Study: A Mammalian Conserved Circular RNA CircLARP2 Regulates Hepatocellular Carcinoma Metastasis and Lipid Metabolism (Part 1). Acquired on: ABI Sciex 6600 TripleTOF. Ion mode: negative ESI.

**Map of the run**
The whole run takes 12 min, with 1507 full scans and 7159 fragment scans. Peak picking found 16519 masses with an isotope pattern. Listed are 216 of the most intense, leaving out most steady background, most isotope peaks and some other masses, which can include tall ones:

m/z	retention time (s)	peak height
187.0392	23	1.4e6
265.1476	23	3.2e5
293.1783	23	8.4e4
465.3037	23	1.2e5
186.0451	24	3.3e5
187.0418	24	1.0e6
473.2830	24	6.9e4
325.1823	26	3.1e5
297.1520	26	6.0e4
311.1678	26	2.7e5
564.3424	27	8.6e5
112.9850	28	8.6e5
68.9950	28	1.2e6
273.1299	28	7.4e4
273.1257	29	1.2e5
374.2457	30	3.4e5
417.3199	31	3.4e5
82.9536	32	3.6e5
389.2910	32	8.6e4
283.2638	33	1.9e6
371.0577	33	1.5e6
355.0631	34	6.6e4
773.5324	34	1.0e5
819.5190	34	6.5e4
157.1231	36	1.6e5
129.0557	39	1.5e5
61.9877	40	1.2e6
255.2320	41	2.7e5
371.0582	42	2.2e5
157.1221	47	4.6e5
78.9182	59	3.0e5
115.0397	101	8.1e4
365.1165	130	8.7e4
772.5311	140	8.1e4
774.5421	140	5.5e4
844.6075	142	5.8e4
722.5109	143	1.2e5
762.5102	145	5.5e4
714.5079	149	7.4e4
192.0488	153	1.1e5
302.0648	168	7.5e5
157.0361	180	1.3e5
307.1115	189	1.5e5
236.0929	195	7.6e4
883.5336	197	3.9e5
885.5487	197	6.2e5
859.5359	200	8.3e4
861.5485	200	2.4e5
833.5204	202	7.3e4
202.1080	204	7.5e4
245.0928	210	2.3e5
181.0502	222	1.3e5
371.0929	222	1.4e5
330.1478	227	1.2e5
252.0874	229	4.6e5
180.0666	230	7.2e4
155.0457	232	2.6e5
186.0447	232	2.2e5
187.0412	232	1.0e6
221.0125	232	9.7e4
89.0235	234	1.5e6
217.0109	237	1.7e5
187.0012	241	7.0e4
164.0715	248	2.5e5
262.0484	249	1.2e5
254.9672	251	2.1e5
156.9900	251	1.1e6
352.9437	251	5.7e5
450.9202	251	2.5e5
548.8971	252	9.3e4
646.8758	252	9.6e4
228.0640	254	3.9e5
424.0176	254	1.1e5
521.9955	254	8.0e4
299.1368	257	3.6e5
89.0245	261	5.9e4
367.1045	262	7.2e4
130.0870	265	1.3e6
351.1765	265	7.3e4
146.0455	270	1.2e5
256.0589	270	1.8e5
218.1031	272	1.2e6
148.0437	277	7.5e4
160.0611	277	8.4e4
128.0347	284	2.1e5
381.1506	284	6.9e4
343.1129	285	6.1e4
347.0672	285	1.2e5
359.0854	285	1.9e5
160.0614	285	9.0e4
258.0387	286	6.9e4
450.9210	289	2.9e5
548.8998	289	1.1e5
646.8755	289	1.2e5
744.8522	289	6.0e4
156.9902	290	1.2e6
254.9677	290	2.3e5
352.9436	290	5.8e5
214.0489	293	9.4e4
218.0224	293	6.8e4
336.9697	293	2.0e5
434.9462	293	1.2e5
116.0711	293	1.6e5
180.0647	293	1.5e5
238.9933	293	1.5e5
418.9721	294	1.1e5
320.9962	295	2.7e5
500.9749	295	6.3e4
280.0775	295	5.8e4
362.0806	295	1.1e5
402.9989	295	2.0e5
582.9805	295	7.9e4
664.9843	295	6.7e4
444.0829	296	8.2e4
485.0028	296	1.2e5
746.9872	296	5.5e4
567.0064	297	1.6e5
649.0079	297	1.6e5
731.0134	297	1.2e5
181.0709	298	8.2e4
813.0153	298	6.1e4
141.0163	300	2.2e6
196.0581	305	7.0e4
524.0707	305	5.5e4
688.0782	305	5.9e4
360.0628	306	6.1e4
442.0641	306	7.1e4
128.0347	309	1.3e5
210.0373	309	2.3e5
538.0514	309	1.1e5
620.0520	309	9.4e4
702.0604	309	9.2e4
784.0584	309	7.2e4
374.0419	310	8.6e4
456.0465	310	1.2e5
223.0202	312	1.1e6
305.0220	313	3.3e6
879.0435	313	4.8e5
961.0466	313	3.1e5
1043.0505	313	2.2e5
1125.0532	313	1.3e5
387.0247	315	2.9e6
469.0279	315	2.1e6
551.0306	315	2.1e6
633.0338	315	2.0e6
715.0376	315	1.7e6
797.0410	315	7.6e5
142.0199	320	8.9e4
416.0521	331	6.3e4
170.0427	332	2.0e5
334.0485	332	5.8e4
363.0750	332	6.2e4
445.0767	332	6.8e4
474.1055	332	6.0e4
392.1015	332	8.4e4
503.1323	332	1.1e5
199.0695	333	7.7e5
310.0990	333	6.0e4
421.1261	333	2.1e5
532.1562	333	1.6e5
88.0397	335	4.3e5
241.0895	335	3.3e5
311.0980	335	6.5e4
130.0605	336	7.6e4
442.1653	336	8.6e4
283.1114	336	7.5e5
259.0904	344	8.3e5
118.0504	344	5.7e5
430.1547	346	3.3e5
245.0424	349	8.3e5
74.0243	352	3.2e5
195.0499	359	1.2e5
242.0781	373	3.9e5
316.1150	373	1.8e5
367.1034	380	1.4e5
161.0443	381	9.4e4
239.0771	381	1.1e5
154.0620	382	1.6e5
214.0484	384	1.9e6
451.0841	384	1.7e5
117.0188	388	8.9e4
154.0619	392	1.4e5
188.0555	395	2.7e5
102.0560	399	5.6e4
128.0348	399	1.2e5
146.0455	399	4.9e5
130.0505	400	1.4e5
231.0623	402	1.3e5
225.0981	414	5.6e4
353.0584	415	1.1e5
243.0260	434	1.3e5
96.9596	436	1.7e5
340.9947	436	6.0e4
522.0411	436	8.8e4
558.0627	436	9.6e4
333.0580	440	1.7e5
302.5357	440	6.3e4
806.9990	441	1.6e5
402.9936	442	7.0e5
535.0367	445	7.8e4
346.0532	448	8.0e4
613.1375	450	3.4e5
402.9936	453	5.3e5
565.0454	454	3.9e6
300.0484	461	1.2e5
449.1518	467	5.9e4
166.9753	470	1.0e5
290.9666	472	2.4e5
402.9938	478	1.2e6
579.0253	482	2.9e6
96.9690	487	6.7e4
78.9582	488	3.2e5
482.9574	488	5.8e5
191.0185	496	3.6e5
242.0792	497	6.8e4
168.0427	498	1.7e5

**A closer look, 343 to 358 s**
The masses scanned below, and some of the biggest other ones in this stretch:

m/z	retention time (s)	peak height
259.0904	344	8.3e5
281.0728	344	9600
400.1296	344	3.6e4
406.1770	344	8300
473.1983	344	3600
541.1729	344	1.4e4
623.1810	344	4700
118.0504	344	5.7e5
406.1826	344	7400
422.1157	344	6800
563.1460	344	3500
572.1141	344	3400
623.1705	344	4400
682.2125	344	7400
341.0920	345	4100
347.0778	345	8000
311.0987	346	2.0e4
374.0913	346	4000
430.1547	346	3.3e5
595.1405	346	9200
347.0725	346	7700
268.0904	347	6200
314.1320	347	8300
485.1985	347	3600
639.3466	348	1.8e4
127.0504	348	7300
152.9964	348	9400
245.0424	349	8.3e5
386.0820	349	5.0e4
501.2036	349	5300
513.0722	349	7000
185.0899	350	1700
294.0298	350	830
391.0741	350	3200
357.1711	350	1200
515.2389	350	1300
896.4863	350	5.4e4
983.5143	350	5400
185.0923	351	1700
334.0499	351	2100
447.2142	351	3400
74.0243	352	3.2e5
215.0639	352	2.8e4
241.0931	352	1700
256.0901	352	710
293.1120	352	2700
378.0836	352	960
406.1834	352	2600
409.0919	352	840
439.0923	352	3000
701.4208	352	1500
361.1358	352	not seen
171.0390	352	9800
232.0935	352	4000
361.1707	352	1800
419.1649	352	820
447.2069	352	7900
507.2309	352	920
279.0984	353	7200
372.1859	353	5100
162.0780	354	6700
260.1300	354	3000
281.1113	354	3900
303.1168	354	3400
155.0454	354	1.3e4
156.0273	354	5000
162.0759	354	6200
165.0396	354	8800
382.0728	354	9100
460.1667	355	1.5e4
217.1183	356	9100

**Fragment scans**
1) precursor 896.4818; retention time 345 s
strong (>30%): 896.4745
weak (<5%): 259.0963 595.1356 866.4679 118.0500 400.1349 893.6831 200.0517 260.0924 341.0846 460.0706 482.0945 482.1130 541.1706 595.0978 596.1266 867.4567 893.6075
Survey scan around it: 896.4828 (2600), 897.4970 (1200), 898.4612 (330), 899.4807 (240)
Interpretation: Mass differences fit CH2O to 866.4679. Low-mass fragments fit 118.0500 C4H8NO3-. Formula: undetermined. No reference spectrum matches.

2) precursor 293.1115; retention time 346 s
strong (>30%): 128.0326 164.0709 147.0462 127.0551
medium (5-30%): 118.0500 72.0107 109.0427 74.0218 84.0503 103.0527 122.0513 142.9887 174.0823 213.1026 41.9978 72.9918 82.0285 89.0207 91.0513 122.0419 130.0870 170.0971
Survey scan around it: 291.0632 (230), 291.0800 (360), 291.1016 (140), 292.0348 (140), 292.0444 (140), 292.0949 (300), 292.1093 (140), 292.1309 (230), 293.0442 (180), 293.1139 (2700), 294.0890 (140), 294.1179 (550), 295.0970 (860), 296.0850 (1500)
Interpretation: Composition C14H17N2O5-; not identified further.

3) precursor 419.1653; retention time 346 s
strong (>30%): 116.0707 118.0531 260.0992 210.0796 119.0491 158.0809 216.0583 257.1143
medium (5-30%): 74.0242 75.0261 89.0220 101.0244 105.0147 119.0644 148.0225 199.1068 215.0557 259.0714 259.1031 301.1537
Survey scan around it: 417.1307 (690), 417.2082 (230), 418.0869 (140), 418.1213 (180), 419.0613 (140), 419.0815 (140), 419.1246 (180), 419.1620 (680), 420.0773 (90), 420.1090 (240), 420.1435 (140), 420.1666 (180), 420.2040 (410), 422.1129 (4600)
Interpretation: Mass differences fit C6H10O5 to 257.1143. Low-mass fragments fit 116.0707 C5H10NO2-, 101.0244 C4H5O3-, 74.0242 C2H4NO2-. Commonly read as 74.0242 (glycinate), though other structures fit. Formula: undetermined. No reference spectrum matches.

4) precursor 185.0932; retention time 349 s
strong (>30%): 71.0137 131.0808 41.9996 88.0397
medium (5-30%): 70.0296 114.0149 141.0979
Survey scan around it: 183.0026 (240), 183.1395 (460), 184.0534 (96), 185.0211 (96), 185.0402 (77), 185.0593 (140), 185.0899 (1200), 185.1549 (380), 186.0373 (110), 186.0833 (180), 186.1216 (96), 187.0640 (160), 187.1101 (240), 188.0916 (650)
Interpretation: Tentative composition C8H13N2O3-. A better scan would help confirm this.
Assigned peaks: 131.0808 = C5H11N2O2- (C3H2O lost); 88.0397 = C3H6NO2- (C5H7NO lost); 71.0137 = C3H3O2-; 70.0296 = C3H4NO-; 41.9996 = CNO-

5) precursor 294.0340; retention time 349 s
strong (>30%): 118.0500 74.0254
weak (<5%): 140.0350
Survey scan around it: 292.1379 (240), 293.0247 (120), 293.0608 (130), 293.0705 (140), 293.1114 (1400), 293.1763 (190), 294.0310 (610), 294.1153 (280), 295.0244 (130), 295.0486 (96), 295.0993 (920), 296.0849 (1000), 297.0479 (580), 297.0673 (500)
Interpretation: Low-mass fragments fit 74.0254 C2H4NO2-. Commonly read as 74.0254 (glycinate), though other structures fit. Formula: undetermined. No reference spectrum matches.

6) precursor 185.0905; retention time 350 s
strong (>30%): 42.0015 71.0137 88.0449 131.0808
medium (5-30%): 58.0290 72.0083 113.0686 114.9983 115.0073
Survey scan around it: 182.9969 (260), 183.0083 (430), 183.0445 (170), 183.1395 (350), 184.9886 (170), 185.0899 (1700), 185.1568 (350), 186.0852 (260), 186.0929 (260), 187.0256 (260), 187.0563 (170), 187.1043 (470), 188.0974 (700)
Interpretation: Low-mass fragments fit 131.0808 C5H11N2O2-, 72.0083 C2H2NO2-, 58.0290 C2H4NO-. Formula: undetermined. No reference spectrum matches.

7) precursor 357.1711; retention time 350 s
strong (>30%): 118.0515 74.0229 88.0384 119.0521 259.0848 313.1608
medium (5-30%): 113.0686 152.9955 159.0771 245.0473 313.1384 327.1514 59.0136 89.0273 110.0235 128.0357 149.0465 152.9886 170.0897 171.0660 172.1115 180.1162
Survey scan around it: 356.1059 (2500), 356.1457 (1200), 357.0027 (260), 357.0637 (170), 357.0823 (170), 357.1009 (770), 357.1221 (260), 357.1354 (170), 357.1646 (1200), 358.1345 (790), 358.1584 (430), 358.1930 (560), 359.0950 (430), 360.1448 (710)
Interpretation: Tentative composition C21H25O5-. Some main peaks are unassigned, so the spectrum may be mixed.

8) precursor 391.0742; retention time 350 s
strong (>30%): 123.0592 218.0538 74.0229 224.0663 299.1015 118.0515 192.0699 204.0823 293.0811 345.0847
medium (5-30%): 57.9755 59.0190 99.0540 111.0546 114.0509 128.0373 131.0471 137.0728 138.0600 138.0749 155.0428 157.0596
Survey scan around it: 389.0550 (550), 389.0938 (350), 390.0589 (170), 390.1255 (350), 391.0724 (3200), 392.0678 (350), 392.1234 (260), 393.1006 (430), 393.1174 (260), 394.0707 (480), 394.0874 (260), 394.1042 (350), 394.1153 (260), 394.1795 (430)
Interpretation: Low-mass fragments fit 74.0229 C2H4NO2-. Commonly read as 74.0229 (glycinate), though other structures fit. Formula: undetermined. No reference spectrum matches.

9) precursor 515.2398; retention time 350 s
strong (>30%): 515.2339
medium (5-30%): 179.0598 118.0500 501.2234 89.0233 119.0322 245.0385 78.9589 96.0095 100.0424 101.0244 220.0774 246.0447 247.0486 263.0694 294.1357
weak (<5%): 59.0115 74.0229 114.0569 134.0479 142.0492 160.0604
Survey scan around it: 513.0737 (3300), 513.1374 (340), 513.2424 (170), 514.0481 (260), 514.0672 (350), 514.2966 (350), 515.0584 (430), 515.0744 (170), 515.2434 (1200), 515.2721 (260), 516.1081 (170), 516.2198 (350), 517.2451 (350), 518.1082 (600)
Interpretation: Low-mass fragments fit 118.0500 C4H8NO3-, 114.0569 C5H8NO2-, 101.0244 C4H5O3-, 96.0095 C4H2NO2-, 89.0233 C3H5O3-, 74.0229 C2H4NO2-. Commonly read as 89.0233 (lactate), 74.0229 (glycinate), though other structures fit. Formula: undetermined. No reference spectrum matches.

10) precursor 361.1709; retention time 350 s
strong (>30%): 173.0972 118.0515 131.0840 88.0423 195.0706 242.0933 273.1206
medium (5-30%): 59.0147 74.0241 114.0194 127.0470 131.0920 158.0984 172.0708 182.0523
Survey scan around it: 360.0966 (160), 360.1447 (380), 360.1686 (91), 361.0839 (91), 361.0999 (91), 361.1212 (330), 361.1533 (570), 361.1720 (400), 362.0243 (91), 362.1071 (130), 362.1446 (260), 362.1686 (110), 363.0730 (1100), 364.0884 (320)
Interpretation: Likely formula C12H22N4O5 ([M+CH3COO]-, ion C14H25N4O7-). Another ion of the same compound would help confirm this. The spectrum may be mixed.
Assigned peaks: 273.1206 = C10H17N4O5- (C4H8O2 lost); 242.0933 = C13H12N3O2-; 173.0972 = C12H13O-; 172.0708 = C6H10N3O3-; 131.0920 = C4H11N4O-; 118.0515 = C4H8NO3-; 114.0194 = C4H4NO3-; 74.0241 = C2H4NO2-; 59.0147 = C2H3O2-

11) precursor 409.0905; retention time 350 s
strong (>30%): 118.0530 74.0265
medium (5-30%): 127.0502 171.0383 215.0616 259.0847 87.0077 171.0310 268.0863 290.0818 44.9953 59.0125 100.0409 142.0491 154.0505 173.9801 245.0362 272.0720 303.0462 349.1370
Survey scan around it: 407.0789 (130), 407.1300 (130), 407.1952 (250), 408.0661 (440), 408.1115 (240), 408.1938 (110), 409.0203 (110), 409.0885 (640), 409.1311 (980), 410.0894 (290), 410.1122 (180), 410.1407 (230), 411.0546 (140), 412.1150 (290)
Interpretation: Low-mass fragments fit 100.0409 C4H6NO2-, 87.0077 C3H3O3-, 59.0125 C2H3O2-. Formula: undetermined. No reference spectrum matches. The spectrum may be mixed.

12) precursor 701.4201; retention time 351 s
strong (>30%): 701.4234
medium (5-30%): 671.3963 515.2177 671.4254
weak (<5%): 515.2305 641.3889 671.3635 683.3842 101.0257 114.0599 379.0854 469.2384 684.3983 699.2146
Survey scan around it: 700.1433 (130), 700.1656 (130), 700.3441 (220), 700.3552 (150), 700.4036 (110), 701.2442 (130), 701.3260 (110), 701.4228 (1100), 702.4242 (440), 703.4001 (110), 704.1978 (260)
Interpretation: Tentative formulas, best first: C42H55F2N4O3- 0.30. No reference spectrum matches.

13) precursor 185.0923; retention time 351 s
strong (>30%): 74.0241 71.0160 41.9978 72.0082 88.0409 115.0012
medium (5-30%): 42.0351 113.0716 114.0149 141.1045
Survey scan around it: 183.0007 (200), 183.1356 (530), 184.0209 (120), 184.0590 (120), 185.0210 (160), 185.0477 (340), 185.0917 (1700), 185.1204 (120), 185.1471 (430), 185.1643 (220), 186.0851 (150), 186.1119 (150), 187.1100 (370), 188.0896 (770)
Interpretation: Tentative composition C8H13N2O3-.
Assigned peaks: 113.0716 = C5H9N2O- (C3H4O2 lost); 88.0409 = C3H6NO2- (C5H7NO lost); 74.0241 = C2H4NO2-; 72.0082 = C2H2NO2-; 42.0351 = C2H4N-; 41.9978 = CNO-

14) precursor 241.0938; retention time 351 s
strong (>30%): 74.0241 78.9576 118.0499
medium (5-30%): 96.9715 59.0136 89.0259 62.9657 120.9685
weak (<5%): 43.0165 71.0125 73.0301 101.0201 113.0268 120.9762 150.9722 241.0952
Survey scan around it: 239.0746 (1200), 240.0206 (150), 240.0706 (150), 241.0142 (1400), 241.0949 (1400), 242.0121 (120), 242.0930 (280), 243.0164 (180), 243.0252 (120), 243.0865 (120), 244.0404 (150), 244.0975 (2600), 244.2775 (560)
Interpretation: Low-mass fragments fit 118.0499 C4H8NO3-, 74.0241 C2H4NO2-, 59.0136 C2H3O2-. Commonly read as 74.0241 (glycinate), though other structures fit. Formula: undetermined. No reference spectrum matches. The spectrum may be mixed.

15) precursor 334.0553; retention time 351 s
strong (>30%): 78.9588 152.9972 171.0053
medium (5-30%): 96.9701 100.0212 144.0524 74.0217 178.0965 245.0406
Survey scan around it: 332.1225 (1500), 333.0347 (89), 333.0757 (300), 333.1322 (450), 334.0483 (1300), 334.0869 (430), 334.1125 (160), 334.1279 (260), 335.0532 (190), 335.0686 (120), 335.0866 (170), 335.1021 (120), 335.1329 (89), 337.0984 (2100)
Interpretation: Likely formula C9H14N5O7P ([M-H]-, ion C9H13N5O7P-).
Structure candidates for C9H14N5O7P [M-H]-, most likely first: Nc1nc2c(ncn2COC(CO)COP(=O)(O)O)c(=O)[nH]1: 0.10; Nc1nc2c(ncn2COCC(O)COP(=O)(O)O)c(=O)[nH]1 (in silico): 0.08; dihydroneopterin phosphate, Nc1nc(=O)c2c([nH]1)NCC(C(O)C(O)COP(=O)(O)O)=N2: 0.06; not listed: 0.76
Assigned peaks: 178.0965 = C9H12N3O-; 96.9701 = H2O4P-; 78.9588 = O3P-

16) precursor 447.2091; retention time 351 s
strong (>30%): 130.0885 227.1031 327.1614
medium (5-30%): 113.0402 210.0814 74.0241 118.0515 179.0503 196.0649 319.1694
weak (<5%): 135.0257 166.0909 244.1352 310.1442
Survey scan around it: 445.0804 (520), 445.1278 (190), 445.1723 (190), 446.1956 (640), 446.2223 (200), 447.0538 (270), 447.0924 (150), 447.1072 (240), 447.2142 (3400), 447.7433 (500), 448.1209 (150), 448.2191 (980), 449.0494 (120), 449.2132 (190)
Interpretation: Composition C18H31N4O9-; not identified further. A better scan would help confirm this.

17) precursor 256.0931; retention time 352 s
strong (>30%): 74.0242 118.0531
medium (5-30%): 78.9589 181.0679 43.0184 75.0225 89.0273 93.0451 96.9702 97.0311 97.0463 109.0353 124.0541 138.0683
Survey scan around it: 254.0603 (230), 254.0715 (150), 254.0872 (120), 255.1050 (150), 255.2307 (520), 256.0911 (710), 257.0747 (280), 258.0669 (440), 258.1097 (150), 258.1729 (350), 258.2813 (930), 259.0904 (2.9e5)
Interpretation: Likely formula C8H20NO6P ([M-H]-, ion C8H19NO6P-). A better scan would help confirm this.
Structure candidates for C8H20NO6P [M-H]-, most likely first: CCCCNCC(O)C(O)COP(=O)(O)O (in silico): 0.11; Glycero-3-phosphocholine, C[N+](C)(C)CCOP(=O)([O-])OCC(O)CO: 0.03; not listed: 0.86
Assigned peaks: 96.9702 = H2O4P-; 78.9589 = O3P-; 74.0242 = C2H4NO2-; 43.0184 = C2H3O-

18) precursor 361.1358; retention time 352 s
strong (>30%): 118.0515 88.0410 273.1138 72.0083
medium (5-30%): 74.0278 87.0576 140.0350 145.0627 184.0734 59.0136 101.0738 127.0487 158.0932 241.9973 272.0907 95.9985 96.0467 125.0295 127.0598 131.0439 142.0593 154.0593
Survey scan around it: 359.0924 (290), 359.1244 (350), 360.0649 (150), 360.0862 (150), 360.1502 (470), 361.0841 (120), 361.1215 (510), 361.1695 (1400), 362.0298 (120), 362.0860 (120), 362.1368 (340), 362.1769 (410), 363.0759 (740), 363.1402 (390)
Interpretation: Low-mass fragments fit 140.0350 C6H6NO3-, 88.0410 C3H6NO2-, 72.0083 C2H2NO2-, 59.0136 C2H3O2-. Formula: undetermined. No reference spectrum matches.

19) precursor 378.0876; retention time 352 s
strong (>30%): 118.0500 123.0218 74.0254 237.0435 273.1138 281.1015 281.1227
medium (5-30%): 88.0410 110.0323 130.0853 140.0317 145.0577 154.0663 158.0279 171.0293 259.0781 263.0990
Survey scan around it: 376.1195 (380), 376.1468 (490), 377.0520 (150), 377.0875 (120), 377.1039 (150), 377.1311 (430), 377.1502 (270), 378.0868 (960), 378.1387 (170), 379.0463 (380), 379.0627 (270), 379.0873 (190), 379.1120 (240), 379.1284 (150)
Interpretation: Low-mass fragments fit 118.0500 C4H8NO3-, 88.0410 C3H6NO2-, 74.0254 C2H4NO2-. Commonly read as 74.0254 (glycinate), though other structures fit. Formula: undetermined. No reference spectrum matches.

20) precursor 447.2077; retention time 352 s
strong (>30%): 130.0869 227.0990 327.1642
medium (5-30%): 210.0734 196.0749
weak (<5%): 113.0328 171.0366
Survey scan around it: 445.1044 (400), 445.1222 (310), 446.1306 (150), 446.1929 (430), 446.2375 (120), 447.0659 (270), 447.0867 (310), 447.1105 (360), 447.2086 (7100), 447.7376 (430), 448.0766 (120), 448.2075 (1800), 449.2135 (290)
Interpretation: Likely formula C18H32N4O9 ([M-H]-, ion C18H31N4O9-).
Structure candidates for C18H32N4O9 [M-H]-, most likely first: CC(=O)NC1C(NC(=O)CC(N)C(=O)NC(CC(C)C)C(=O)O)OC(CO)C(O)C1O (in silico): 0.09; CCC(C)C(NC(=O)C(N)CC(=O)NC1OC(CO)C(O)C(O)C1NC(C)=O)C(=O)O (in silico): 0.04; not listed: 0.87
Assigned peaks: 227.0990 = C5H15N4O6-; 210.0734 = C5H12N3O6-; 196.0749 = C13H10NO-; 130.0869 = C6H12NO2-

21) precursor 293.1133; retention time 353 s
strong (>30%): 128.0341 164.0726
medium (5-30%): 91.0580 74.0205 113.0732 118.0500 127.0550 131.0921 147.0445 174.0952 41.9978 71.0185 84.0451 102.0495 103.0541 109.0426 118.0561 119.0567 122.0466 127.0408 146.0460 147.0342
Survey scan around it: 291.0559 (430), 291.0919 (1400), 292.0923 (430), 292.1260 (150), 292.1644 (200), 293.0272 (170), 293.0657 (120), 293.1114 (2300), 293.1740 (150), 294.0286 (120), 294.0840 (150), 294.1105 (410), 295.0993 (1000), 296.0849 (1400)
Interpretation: Composition C14H17N2O5-; not identified further. Likely class: Carboxylic acids and derivatives.
Assigned peaks: 147.0445 = C9H7O2-; 146.0460 = C5H8NO4-; 128.0341 = C5H6NO3-; 127.0550 = C10H7-; 127.0408 = C6H7O3-; 122.0466 = C3H8NO4-; 118.0500 = C4H8NO3-; 103.0541 = C8H7-; 84.0451 = C4H6NO-; 41.9978 = CNO-

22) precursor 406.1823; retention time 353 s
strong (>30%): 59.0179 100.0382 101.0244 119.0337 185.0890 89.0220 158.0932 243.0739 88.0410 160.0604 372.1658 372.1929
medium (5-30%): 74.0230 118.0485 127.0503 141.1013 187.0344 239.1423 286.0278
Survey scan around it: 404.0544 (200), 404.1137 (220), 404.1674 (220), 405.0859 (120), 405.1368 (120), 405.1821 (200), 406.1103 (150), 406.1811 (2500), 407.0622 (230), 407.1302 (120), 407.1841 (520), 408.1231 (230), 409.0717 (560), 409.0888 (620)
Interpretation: Likely formula C16H29N3O9 ([M-H]-, ion C16H28N3O9-). A better scan would help confirm this.
Assigned peaks: 187.0344 = C6H7N2O5-; 160.0604 = C6H10NO4-; 158.0932 = C6H12N3O2-; 127.0503 = C5H7N2O2-; 119.0337 = C4H7O4-; 101.0244 = C4H5O3-; 88.0410 = C3H6NO2-; 74.0230 = C2H4NO2-

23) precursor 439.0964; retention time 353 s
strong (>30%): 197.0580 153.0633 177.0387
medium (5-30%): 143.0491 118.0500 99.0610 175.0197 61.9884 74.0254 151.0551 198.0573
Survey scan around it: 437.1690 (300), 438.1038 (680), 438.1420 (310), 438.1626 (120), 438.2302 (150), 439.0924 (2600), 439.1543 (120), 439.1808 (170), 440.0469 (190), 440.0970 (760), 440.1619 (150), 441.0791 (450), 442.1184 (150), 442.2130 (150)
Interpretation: Low-mass fragments fit 118.0500 C4H8NO3-, 74.0254 C2H4NO2-. Tentative formulas, best first: C22H19N2O6S- 0.09. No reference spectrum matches.

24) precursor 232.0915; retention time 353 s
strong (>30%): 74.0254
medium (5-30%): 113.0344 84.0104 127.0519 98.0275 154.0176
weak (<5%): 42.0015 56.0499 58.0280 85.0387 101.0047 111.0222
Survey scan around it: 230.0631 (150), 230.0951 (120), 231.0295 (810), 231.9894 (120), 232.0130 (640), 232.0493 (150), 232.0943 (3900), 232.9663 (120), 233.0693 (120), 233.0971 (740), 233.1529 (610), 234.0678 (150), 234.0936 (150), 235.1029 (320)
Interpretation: Tentative composition C8H14N3O5-.
Structure candidates for C8H15N3O5 [M-H]-, most likely first: Asn-Thr, CC(O)C(NC(=O)C(N)CC(N)=O)C(=O)O: 0.10; not listed: 0.90
Assigned peaks: 127.0519 = C5H7N2O2-; 113.0344 = C4H5N2O2-; 74.0254 = C2H4NO2-; 56.0499 = C3H6N-

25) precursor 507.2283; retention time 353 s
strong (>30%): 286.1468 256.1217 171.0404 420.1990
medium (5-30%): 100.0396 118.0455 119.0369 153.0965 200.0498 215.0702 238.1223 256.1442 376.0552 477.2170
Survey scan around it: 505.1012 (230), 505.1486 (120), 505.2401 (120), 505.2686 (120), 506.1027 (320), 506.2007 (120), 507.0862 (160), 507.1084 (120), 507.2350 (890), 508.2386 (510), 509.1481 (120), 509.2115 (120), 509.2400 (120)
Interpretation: Appears at about the same time as scan 20, and the two masses fit one molecule, C18H32N4O9, as [M-H]- there and [M+CH3COO]- here. So this ion is probably C20H35N4O11-.
Assigned peaks: 477.2170 = C19H33N4O10- (CH2O lost); 420.1990 = C17H30N3O9- (C3H5NO2 lost); 256.1442 = C15H18N3O-; 238.1223 = C16H16NO-; 215.0702 = C13H11O3-; 171.0404 = C6H7N2O4-; 119.0369 = C5H3N4-; 100.0396 = C4H6NO2-

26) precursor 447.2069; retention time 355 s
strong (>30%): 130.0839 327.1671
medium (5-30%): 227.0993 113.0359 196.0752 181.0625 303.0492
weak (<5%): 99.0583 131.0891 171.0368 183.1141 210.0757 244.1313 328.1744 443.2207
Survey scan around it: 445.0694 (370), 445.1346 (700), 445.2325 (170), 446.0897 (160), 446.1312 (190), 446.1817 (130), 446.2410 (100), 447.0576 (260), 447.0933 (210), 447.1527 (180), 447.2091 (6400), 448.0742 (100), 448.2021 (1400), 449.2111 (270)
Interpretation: Likely formula C18H32N4O9 ([M-H]-, ion C18H31N4O9-).

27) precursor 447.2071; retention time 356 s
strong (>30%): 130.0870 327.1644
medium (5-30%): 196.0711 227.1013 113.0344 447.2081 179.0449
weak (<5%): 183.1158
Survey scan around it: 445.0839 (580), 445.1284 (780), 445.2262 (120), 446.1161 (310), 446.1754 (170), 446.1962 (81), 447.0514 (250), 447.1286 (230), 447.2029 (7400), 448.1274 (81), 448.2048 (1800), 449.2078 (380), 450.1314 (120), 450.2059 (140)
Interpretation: Likely formula C18H32N4O9 ([M-H]-, ion C18H31N4O9-).
Structure candidates for C18H32N4O9 [M-H]-, most likely first: CC(=O)NC1C(NC(=O)CC(N)C(=O)NC(CC(C)C)C(=O)O)OC(CO)C(O)C1O (in silico): 0.09; CCC(C)C(NC(=O)C(N)CC(=O)NC1OC(CO)C(O)C(O)C1NC(C)=O)C(=O)O (in silico): 0.04; not listed: 0.87
Assigned peaks: 447.2081 = precursor; 227.1013 = C10H15N2O4-; 196.0711 = C8H10N3O3-; 183.1158 = C14H15-; 179.0449 = C8H7N2O3-; 130.0870 = C6H12NO2-; 113.0344 = C4H5N2O2-

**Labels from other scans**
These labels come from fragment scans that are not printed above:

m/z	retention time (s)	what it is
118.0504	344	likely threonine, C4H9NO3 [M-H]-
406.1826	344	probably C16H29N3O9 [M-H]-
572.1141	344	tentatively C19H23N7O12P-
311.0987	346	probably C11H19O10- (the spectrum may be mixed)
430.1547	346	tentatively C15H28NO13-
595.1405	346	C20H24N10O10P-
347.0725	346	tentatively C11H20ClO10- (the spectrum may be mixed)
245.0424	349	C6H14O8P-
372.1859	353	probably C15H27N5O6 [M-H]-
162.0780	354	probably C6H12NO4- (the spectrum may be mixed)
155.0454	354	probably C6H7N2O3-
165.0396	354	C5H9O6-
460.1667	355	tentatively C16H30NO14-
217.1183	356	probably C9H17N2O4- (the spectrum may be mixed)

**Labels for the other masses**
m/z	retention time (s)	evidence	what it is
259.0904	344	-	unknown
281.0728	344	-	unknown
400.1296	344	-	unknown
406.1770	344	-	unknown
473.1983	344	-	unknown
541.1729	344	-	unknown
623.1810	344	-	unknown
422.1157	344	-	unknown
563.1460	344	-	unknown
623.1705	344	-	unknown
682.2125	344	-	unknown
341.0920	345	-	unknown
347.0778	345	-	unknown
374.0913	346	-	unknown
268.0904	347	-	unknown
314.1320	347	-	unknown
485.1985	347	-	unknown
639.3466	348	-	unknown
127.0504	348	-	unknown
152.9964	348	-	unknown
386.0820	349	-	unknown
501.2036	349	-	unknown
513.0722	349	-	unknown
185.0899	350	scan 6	unknown
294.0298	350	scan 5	unknown
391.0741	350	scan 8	unknown
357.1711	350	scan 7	tentatively C21H25O5- (the spectrum may be mixed)
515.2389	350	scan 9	unknown
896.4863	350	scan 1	unknown
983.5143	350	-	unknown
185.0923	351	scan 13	tentatively C8H13N2O3-
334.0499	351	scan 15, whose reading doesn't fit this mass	unknown
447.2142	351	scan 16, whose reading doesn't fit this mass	unknown
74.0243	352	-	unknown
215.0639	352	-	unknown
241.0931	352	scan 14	unknown
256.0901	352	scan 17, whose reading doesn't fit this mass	unknown
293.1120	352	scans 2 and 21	probably C14H17N2O5-
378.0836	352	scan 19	unknown
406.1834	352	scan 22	probably C16H29N3O9 [M-H]-
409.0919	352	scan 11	unknown
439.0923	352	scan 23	unknown
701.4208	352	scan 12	unknown
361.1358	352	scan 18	unknown
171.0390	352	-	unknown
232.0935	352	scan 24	tentatively C8H14N3O5-
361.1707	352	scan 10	probably C12H22N4O5 [M+CH3COO]- (the spectrum may be mixed)
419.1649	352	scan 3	unknown
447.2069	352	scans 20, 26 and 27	probably C18H32N4O9 [M-H]-
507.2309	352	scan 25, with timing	probably [M+CH3COO]- of the molecule that gives 447.2069 (C18H32N4O9)
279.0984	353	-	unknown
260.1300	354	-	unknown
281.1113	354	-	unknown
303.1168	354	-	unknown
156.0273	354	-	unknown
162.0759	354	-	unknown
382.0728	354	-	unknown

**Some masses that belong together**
- At 352 s, 2 masses probably come from one molecule, C18H32N4O9: 447.2069 [M-H]- and 507.2309 [M+CH3COO]-.